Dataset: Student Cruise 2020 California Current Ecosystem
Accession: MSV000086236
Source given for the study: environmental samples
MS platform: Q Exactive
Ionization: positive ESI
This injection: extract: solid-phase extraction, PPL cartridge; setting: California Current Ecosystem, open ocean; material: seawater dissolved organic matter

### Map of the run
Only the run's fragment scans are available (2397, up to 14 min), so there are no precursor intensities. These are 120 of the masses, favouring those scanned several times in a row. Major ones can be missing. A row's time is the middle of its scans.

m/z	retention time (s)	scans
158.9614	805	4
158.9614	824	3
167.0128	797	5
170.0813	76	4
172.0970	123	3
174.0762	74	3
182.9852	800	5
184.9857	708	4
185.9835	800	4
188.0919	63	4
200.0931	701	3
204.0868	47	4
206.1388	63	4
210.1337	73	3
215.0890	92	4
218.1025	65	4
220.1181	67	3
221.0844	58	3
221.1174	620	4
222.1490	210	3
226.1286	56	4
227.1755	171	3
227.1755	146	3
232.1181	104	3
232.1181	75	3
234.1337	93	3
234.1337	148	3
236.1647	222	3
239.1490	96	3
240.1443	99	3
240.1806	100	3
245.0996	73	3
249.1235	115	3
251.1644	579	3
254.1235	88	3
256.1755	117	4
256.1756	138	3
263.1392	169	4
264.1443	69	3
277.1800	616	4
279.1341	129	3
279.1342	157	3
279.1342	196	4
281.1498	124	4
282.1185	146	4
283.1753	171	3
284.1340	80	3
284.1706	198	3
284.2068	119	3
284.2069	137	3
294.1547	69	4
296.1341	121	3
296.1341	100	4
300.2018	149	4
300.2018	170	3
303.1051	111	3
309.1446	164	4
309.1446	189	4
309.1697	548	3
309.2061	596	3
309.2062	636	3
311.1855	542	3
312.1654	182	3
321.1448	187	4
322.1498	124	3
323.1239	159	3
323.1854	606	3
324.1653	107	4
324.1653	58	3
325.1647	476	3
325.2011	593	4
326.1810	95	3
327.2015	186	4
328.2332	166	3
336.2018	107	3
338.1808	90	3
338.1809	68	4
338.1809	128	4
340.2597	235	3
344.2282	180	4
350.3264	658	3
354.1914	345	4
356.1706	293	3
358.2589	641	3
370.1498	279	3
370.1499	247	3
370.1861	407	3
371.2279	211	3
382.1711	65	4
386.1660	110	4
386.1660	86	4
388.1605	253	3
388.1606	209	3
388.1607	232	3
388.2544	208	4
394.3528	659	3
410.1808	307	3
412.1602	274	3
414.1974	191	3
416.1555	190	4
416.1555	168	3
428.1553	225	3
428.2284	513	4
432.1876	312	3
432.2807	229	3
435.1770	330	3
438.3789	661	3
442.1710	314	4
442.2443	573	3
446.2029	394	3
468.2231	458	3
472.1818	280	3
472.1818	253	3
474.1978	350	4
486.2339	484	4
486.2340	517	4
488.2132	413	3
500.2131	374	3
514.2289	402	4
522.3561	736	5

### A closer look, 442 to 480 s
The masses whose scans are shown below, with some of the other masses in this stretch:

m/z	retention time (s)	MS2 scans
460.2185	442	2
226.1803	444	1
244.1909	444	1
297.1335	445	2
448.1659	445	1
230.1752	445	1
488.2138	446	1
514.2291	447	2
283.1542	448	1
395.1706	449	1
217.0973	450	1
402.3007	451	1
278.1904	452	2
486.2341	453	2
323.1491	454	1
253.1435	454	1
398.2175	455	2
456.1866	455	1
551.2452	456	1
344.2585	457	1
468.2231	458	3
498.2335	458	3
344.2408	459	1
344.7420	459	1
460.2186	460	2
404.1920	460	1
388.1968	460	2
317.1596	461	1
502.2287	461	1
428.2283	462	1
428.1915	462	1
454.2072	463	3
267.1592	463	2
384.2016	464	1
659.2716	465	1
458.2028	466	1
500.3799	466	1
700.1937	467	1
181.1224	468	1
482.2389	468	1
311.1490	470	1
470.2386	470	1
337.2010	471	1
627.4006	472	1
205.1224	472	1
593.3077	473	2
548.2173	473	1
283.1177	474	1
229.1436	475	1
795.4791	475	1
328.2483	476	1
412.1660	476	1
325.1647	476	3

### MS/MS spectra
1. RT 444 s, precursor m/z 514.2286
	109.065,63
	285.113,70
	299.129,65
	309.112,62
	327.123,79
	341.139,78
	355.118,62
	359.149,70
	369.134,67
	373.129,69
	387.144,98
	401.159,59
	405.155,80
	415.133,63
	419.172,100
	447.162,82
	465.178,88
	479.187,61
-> Ion formula C24H36NO11+; adduct and structure open. (p = 1.00).
Assigned peaks: 465.178 C23H29O10+; 419.172 C22H27O8+; 405.155 C21H25O8+; 387.144 C21H23O7+; 369.134 C21H21O6+; 109.065 C7H9O+

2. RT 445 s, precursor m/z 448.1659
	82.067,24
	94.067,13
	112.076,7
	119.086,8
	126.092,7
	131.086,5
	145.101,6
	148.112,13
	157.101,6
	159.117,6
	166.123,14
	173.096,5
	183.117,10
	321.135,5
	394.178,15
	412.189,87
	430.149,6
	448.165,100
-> Low-mass fragments fit 173.096 C12H13O+, 166.123 C10H16NO+, 159.117 C12H15+, 157.101 C12H13+, 148.112 C10H14N+, 145.101 C11H13+, 131.086 C10H11+, 126.092 C7H12NO+, 119.086 C9H11+, 112.076 C6H10NO+.

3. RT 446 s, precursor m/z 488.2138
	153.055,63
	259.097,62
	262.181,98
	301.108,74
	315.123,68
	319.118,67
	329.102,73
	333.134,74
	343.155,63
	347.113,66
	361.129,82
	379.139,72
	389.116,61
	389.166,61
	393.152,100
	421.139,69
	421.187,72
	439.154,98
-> Ion formula probably C22H34NO11+.

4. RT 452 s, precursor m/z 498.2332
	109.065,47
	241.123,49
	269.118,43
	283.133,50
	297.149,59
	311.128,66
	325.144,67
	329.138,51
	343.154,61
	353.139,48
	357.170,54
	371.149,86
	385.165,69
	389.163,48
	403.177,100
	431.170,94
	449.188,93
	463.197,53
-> Likely formula C24H32O10 ([M+NH4]+, ion C24H36NO10+). (p = 0.90).
Assigned peaks: 463.197 C24H31O9+ (loss of H2O + NH3); 403.177 C22H27O7+; 385.165 C22H25O6+; 371.149 C21H23O6+; 357.170 C21H25O5+; 353.139 C21H21O5+; 269.118 C17H17O3+; 241.123 C16H17O2+; 109.065 C7H9O+

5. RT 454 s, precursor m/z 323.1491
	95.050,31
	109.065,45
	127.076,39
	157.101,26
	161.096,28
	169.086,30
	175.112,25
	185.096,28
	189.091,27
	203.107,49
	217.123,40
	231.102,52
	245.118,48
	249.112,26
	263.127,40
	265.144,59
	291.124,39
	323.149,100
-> Ion formula C17H23O6+; adduct and structure open. (p = 1.00).
Assigned peaks: 323.149 precursor; 291.124 C16H19O5+ (loss of CH4O); 265.144 C15H21O4+ (loss of C2H2O2); 245.118 C15H17O3+ (loss of C2H6O3); 231.102 C14H15O3+ (loss of C3H8O3); 217.123 C14H17O2+; 203.107 C13H15O2+; 189.091 C12H13O2+; 185.096 C13H13O+; 175.112 C12H15O+; 169.086 C9H13O3+; 161.096 C11H13O+; 157.101 C12H13+; 127.076 C7H11O2+; 109.065 C7H9O+; 95.050 C6H7O+

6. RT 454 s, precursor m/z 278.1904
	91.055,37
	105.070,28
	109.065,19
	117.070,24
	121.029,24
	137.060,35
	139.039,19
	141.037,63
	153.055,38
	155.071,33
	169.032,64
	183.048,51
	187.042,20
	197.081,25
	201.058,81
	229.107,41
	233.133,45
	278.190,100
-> Ion formula C20H24N+; adduct and structure open. Much of the strong signal is not assigned to this ion.

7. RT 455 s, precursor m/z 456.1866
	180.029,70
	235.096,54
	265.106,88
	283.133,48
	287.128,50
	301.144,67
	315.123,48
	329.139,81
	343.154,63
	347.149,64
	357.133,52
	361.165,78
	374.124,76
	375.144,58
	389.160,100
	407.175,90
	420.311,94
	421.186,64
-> Ion formula probably C21H30NO10+. (p = 0.52).
Assigned peaks: 374.124 C19H20NO7+; 361.165 C20H25O6+ (loss of CH5NO4); 347.149 C19H23O6+; 343.154 C20H23O5+; 329.139 C19H21O5+; 315.123 C18H19O5+; 301.144 C18H21O4+; 287.128 C17H19O4+; 283.133 C18H19O3+; 235.096 C13H15O4+; 180.029 C8H6NO4+

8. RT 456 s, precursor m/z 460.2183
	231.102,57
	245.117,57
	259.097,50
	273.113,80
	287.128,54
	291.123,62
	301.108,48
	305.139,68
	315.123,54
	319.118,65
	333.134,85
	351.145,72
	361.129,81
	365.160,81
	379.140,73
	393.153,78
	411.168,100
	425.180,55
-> Likely formula C21H30O10 ([M+NH4]+, ion C21H34NO10+). (p = 0.91).
Assigned peaks: 379.140 C19H23O8+; 365.160 C19H25O7+; 361.129 C19H21O7+; 351.145 C18H23O7+; 333.134 C18H21O6+; 315.123 C18H19O5+; 245.117 C15H17O3+; 231.102 C14H15O3+

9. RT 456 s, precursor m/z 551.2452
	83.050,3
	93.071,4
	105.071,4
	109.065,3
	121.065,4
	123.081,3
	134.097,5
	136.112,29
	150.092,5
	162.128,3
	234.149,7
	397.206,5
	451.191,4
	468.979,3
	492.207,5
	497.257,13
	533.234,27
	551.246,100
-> Low-mass fragments fit 162.128 C11H16N+, 150.092 C9H12NO+, 136.112 C9H14N+, 134.097 C9H12N+, 123.081 C8H11O+, 121.065 C8H9O+, 109.065 C7H9O+, 105.071 C8H9+, 93.071 C7H9+, 83.050 C5H7O+.

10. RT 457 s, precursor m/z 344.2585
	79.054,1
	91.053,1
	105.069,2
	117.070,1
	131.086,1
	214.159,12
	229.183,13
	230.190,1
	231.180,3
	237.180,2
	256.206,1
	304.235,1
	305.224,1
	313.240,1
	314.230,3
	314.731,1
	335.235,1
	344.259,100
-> Likely formula C22H33NO2 ([M+H]+, ion C22H34NO2+). This scan alone may not settle the call. (p = 0.79).
Assigned peaks: 344.259 precursor; 229.183 C16H23N+•; 214.159 C15H20N+; 131.086 C10H11+; 117.070 C9H9+; 79.054 C6H7+

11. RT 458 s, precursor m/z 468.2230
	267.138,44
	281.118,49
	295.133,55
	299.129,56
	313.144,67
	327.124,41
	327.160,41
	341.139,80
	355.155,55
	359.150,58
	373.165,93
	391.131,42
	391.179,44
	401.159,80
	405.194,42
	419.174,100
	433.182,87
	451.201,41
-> Ion formula C23H34NO9+; adduct and structure open. (p = 1.00).
Assigned peaks: 373.165 C21H25O6+; 359.150 C20H23O6+; 355.155 C21H23O5+; 341.139 C20H21O5+; 327.160 C20H23O4+

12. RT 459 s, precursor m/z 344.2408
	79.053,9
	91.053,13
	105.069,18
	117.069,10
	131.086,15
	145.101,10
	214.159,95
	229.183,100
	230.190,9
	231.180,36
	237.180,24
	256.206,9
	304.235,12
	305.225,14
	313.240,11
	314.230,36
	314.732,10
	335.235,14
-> Low-mass fragments fit 145.101 C11H13+, 131.086 C10H11+.

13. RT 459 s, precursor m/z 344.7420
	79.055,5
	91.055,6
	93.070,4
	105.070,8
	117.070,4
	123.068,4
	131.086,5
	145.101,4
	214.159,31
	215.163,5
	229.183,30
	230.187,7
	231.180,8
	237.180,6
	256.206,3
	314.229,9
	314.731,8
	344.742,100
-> Mass differences fit CH2O to 314.731. Low-mass fragments fit 131.086 C10H11+, 117.070 C9H9+, 105.070 C8H9+, 93.070 C7H9+, 91.055 C7H7+, 79.055 C6H7+. Often a marker: 91.055 (benzyl or tropylium); isomers are possible.

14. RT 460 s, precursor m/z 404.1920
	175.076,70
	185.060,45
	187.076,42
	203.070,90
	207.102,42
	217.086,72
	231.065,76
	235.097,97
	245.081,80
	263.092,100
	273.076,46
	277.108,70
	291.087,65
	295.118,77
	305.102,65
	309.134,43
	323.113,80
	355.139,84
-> Probably not a sample metabolite as such: calcium adduct ion, CaC12H34N3O9+. (p = 0.71)

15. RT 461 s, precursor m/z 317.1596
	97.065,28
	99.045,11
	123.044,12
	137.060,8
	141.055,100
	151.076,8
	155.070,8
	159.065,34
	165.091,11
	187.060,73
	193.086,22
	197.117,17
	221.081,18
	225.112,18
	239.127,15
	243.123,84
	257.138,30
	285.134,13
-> Likely formula C15H24O7 ([M+H]+, ion C15H25O7+). (p = 0.89).
Assigned peaks: 285.134 C14H21O6+ (loss of CH4O); 243.123 C12H19O5+ (loss of C3H6O2); 221.081 C12H13O4+; 197.117 C11H17O3+; 187.060 C8H11O5+; 165.091 C10H13O2+; 159.065 C7H11O4+; 155.070 C8H11O3+; 151.076 C9H11O2+; 141.055 C7H9O3+; 137.060 C8H9O2+; 123.044 C7H7O2+; 99.045 C5H7O2+; 97.065 C6H9O+

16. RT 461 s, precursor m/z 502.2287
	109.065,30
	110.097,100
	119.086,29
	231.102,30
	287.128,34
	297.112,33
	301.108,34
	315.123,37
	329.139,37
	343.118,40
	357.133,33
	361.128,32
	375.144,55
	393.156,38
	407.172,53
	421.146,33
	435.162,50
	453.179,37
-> Probably not a sample metabolite as such: calcium adduct ion, CaC18H39N4O8Na+. (p = 0.50)

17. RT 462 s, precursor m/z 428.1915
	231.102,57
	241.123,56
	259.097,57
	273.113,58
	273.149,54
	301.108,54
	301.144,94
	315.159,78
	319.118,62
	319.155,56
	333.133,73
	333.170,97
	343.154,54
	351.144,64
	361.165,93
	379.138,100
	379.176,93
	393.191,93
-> Likely formula C20H26O9 ([M+NH4]+, ion C20H30NO9+). (p = 0.98).
Assigned peaks: 333.170 C19H25O5+ (loss of CH5NO4); 319.155 C18H23O5+; 319.118 C17H19O6+; 315.159 C19H23O4+; 301.144 C18H21O4+; 301.108 C17H17O5+; 273.149 C17H21O3+; 231.102 C14H15O3+

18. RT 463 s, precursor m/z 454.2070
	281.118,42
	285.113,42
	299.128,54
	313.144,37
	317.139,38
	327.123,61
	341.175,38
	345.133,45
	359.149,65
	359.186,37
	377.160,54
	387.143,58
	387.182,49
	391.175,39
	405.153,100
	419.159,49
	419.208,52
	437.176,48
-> Likely formula C22H28O9 ([M+NH4]+, ion C22H32NO9+).

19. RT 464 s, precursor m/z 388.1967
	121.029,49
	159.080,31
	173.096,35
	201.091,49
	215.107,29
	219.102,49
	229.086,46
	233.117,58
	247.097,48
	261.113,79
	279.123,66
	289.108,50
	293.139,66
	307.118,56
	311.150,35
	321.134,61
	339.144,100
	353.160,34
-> Likely formula C18H26O8 ([M+NH4]+, ion C18H30NO8+). (p = 0.96).
Assigned peaks: 353.160 C18H25O7+ (loss of H2O + NH3); 321.134 C17H21O6+; 311.150 C16H23O6+ (loss of C2H7NO2); 307.118 C16H19O6+; 293.139 C16H21O5+; 289.108 C16H17O5+; 279.123 C15H19O5+; 261.113 C15H17O4+; 201.091 C13H13O2+; 173.096 C12H13O+; 159.080 C11H11O+; 121.029 C7H5O2+

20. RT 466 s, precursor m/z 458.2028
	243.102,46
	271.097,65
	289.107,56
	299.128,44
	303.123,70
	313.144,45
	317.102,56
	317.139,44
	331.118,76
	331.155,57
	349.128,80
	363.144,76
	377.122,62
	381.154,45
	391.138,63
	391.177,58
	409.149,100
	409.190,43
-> Likely formula C21H28O10 ([M+NH4]+, ion C21H32NO10+).

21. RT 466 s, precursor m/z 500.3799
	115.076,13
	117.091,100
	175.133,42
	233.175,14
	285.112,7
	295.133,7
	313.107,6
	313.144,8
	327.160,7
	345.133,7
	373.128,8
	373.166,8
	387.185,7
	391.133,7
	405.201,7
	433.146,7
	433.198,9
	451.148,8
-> [M+NH4]+ of C24H50O9; best candidate, uncertain: PPG (8), CC(O)COC(C)COC(C)COC(C)COC(C)COC(C)COC(C)COC(C)CO. (p = 0.54). Likely class: Organooxygen compounds.
Ranked candidates for C24H50O9 [M+NH4]+: PPG (8), CC(O)COC(C)COC(C)COC(C)COC(C)COC(C)COC(C)COC(C)CO (0.54); none of these (0.46)
Assigned peaks: 233.175 C12H25O4+; 175.133 C9H19O3+; 117.091 C6H13O2+; 115.076 C6H11O2+

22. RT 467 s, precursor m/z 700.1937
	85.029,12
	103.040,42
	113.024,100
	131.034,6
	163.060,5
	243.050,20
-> Likely formula C26H34O21 ([M+NH4]+, ion C26H38NO21+). (p = 0.89). Likely class: Carboxylic acids and derivatives.
Assigned peaks: 243.050 C10H11O7+; 163.060 C6H11O5+; 131.034 C5H7O4+; 113.024 C5H5O3+; 103.040 C4H7O3+; 85.029 C4H5O2+

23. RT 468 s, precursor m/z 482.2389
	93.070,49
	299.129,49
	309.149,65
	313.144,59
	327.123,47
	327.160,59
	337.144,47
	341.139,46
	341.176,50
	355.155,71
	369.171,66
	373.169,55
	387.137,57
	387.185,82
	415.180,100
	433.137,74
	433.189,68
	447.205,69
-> Ion formula C24H36NO9+; adduct and structure open. This scan alone may not settle the call. Much of the strong signal is not assigned to this ion.

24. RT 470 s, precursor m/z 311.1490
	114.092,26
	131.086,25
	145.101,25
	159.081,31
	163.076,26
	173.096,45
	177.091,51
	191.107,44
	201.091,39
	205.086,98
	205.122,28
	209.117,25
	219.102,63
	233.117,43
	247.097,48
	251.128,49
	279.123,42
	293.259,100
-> Likely formula C16H22O6 ([M+H]+, ion C16H23O6+). (p = 0.95).
Ranked candidates for C16H22O6 [M+H]+: COC(=O)CCc1oc(CCCC(C)=O)c(C)c1C(=O)OC (0.15); trimethyl 6,7-dimethylidenecyclooctane-1,1,4-tricarboxylate, C=C1CC(C(=O)OC)CCC(C(=O)OC)(C(=O)OC)CC1=C (0.03); none of these (0.82)
Assigned peaks: 279.123 C15H19O5+ (loss of CH4O); 247.097 C14H15O4+; 219.102 C13H15O3+ (loss of C3H8O3); 205.122 C13H17O2+; 205.086 C12H13O3+; 201.091 C13H13O2+; 191.107 C12H15O2+; 177.091 C11H13O2+; 173.096 C12H13O+; 163.076 C10H11O2+; 159.081 C11H11O+; 145.101 C11H13+; 131.086 C10H11+

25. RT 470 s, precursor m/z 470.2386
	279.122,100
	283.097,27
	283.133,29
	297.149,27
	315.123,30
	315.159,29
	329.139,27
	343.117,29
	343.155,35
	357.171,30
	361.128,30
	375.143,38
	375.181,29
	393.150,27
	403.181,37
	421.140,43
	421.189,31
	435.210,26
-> Likely formula C23H32O9 ([M+NH4]+, ion C23H36NO9+).

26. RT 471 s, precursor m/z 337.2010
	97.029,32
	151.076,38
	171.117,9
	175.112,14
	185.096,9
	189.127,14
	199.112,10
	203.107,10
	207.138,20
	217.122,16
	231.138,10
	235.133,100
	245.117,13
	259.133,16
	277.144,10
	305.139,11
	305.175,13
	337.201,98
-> Likely formula C19H28O5 ([M+H]+, ion C19H29O5+). (p = 0.80).
Assigned peaks: 337.201 precursor; 277.144 C16H21O4+ (loss of C3H8O); 259.133 C16H19O3+; 235.133 C14H19O3+; 217.122 C14H17O2+; 207.138 C13H19O2+; 203.107 C13H15O2+; 189.127 C13H17O+; 185.096 C13H13O+; 175.112 C12H15O+; 171.117 C13H15+; 151.076 C9H11O2+; 97.029 C5H5O2+

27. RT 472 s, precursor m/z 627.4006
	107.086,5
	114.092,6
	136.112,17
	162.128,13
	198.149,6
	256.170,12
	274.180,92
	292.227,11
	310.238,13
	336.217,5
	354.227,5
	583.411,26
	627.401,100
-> Likely formula C36H54N2O7 ([M+H]+, ion C36H55N2O7+). (p = 0.87).
Assigned peaks: 627.401 precursor; 583.411 C35H55N2O5+ (loss of CO2); 310.238 C18H32NO3+; 274.180 C17H24NO2+; 256.170 C17H22NO+; 198.149 C11H20NO2+; 162.128 C11H16N+; 136.112 C9H14N+; 114.092 C6H12NO+; 107.086 C8H11+

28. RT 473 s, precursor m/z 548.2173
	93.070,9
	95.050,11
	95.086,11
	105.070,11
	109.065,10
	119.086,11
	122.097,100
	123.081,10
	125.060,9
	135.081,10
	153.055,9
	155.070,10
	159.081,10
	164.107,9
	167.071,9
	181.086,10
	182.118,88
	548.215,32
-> Low-mass fragments fit 164.107 C10H14NO+, 159.081 C11H11O+, 155.070 C8H11O3+, 153.055 C8H9O3+, 135.081 C9H11O+, 125.060 C7H9O2+, 123.081 C8H11O+, 122.097 C8H12N+, 119.086 C9H11+, 109.065 C7H9O+, 105.070 C8H9+, 95.086 C7H11+, 95.050 C6H7O+, 93.070 C7H9+. Candidate ion formulas, none certain: C20H38NO16+ 0.12.

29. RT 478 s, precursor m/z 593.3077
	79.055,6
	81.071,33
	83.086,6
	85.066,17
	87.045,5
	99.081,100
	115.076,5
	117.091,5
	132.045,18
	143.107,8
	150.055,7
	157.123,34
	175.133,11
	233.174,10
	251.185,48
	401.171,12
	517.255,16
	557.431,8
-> Likely formula C30H44N2O10 ([M+H]+, ion C30H45N2O10+). (p = 0.88).
Assigned peaks: 517.255 C27H37N2O8+ (loss of C3H8O2); 401.171 C21H25N2O6+; 251.185 C12H27O5+; 175.133 C9H19O3+; 157.123 C9H17O2+; 150.055 C8H8NO2+; 143.107 C8H15O2+; 132.045 C8H6NO+; 117.091 C6H13O2+; 115.076 C6H11O2+; 99.081 C6H11O+; 87.045 C4H7O2+; 85.066 C5H9O+; 83.086 C6H11+; 81.071 C6H9+; 79.055 C6H7+

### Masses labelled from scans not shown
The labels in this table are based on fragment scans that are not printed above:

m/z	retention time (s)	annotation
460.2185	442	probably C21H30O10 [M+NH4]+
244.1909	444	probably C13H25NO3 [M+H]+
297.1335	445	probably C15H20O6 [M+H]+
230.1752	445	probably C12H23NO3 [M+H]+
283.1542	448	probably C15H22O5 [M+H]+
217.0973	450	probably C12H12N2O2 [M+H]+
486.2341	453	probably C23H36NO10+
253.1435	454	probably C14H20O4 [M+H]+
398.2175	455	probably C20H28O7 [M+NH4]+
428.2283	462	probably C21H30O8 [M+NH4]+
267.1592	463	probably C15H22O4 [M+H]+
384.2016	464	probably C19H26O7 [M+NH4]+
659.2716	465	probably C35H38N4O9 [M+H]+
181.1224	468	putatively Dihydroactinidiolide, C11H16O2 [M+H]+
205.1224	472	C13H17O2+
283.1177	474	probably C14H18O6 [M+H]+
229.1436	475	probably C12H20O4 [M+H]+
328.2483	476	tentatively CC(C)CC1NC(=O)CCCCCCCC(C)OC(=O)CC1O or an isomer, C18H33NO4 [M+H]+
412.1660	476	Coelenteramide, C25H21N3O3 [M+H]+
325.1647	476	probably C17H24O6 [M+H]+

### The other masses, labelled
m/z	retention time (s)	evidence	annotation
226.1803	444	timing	probably [M+H-H2O]+ of the molecule that gives 244.1909 (C13H25NO3)
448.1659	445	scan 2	unknown
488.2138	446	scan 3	tentatively C22H34NO11+
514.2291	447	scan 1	C24H36NO11+
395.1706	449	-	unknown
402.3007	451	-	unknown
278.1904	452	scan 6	probably C20H24N+ (the spectrum may be mixed)
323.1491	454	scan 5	C17H23O6+
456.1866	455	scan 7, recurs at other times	tentatively C21H30NO10+ (perhaps background, or a peak's tail)
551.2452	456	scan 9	unknown
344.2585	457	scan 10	probably C22H33NO2 [M+H]+
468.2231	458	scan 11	C23H34NO9+
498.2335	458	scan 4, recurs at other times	probably C24H32O10 [M+NH4]+ (perhaps background, or a peak's tail)
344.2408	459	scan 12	unknown
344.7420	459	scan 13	unknown
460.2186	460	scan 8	probably C21H30O10 [M+NH4]+
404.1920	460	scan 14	probably a calcium adduct ion
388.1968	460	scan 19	probably C18H26O8 [M+NH4]+
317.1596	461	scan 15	probably C15H24O7 [M+H]+
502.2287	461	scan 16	probably a calcium adduct ion
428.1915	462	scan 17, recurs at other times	probably C20H26O9 [M+NH4]+ (perhaps background, or a peak's tail)
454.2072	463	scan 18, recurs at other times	probably C22H28O9 [M+NH4]+ (perhaps background, or a peak's tail)
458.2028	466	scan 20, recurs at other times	probably C21H28O10 [M+NH4]+ (perhaps background, or a peak's tail)
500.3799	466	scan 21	tentatively PPG (8), C24H50O9 [M+NH4]+, usually a lab contaminant
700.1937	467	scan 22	probably C26H34O21 [M+NH4]+
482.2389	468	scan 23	probably C24H36NO9+ (the spectrum may be mixed)
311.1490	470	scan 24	probably C16H22O6 [M+H]+
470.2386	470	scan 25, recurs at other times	probably C23H32O9 [M+NH4]+ (perhaps background, or a peak's tail)
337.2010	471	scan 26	probably C19H28O5 [M+H]+
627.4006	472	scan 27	probably C36H54N2O7 [M+H]+
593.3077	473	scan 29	probably C30H44N2O10 [M+H]+
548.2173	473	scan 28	unknown
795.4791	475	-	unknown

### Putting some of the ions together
- At 444 s, 2 masses probably come from one molecule, C13H25NO3: 244.1909 [M+H]+ and 226.1803 [M+H-H2O]+.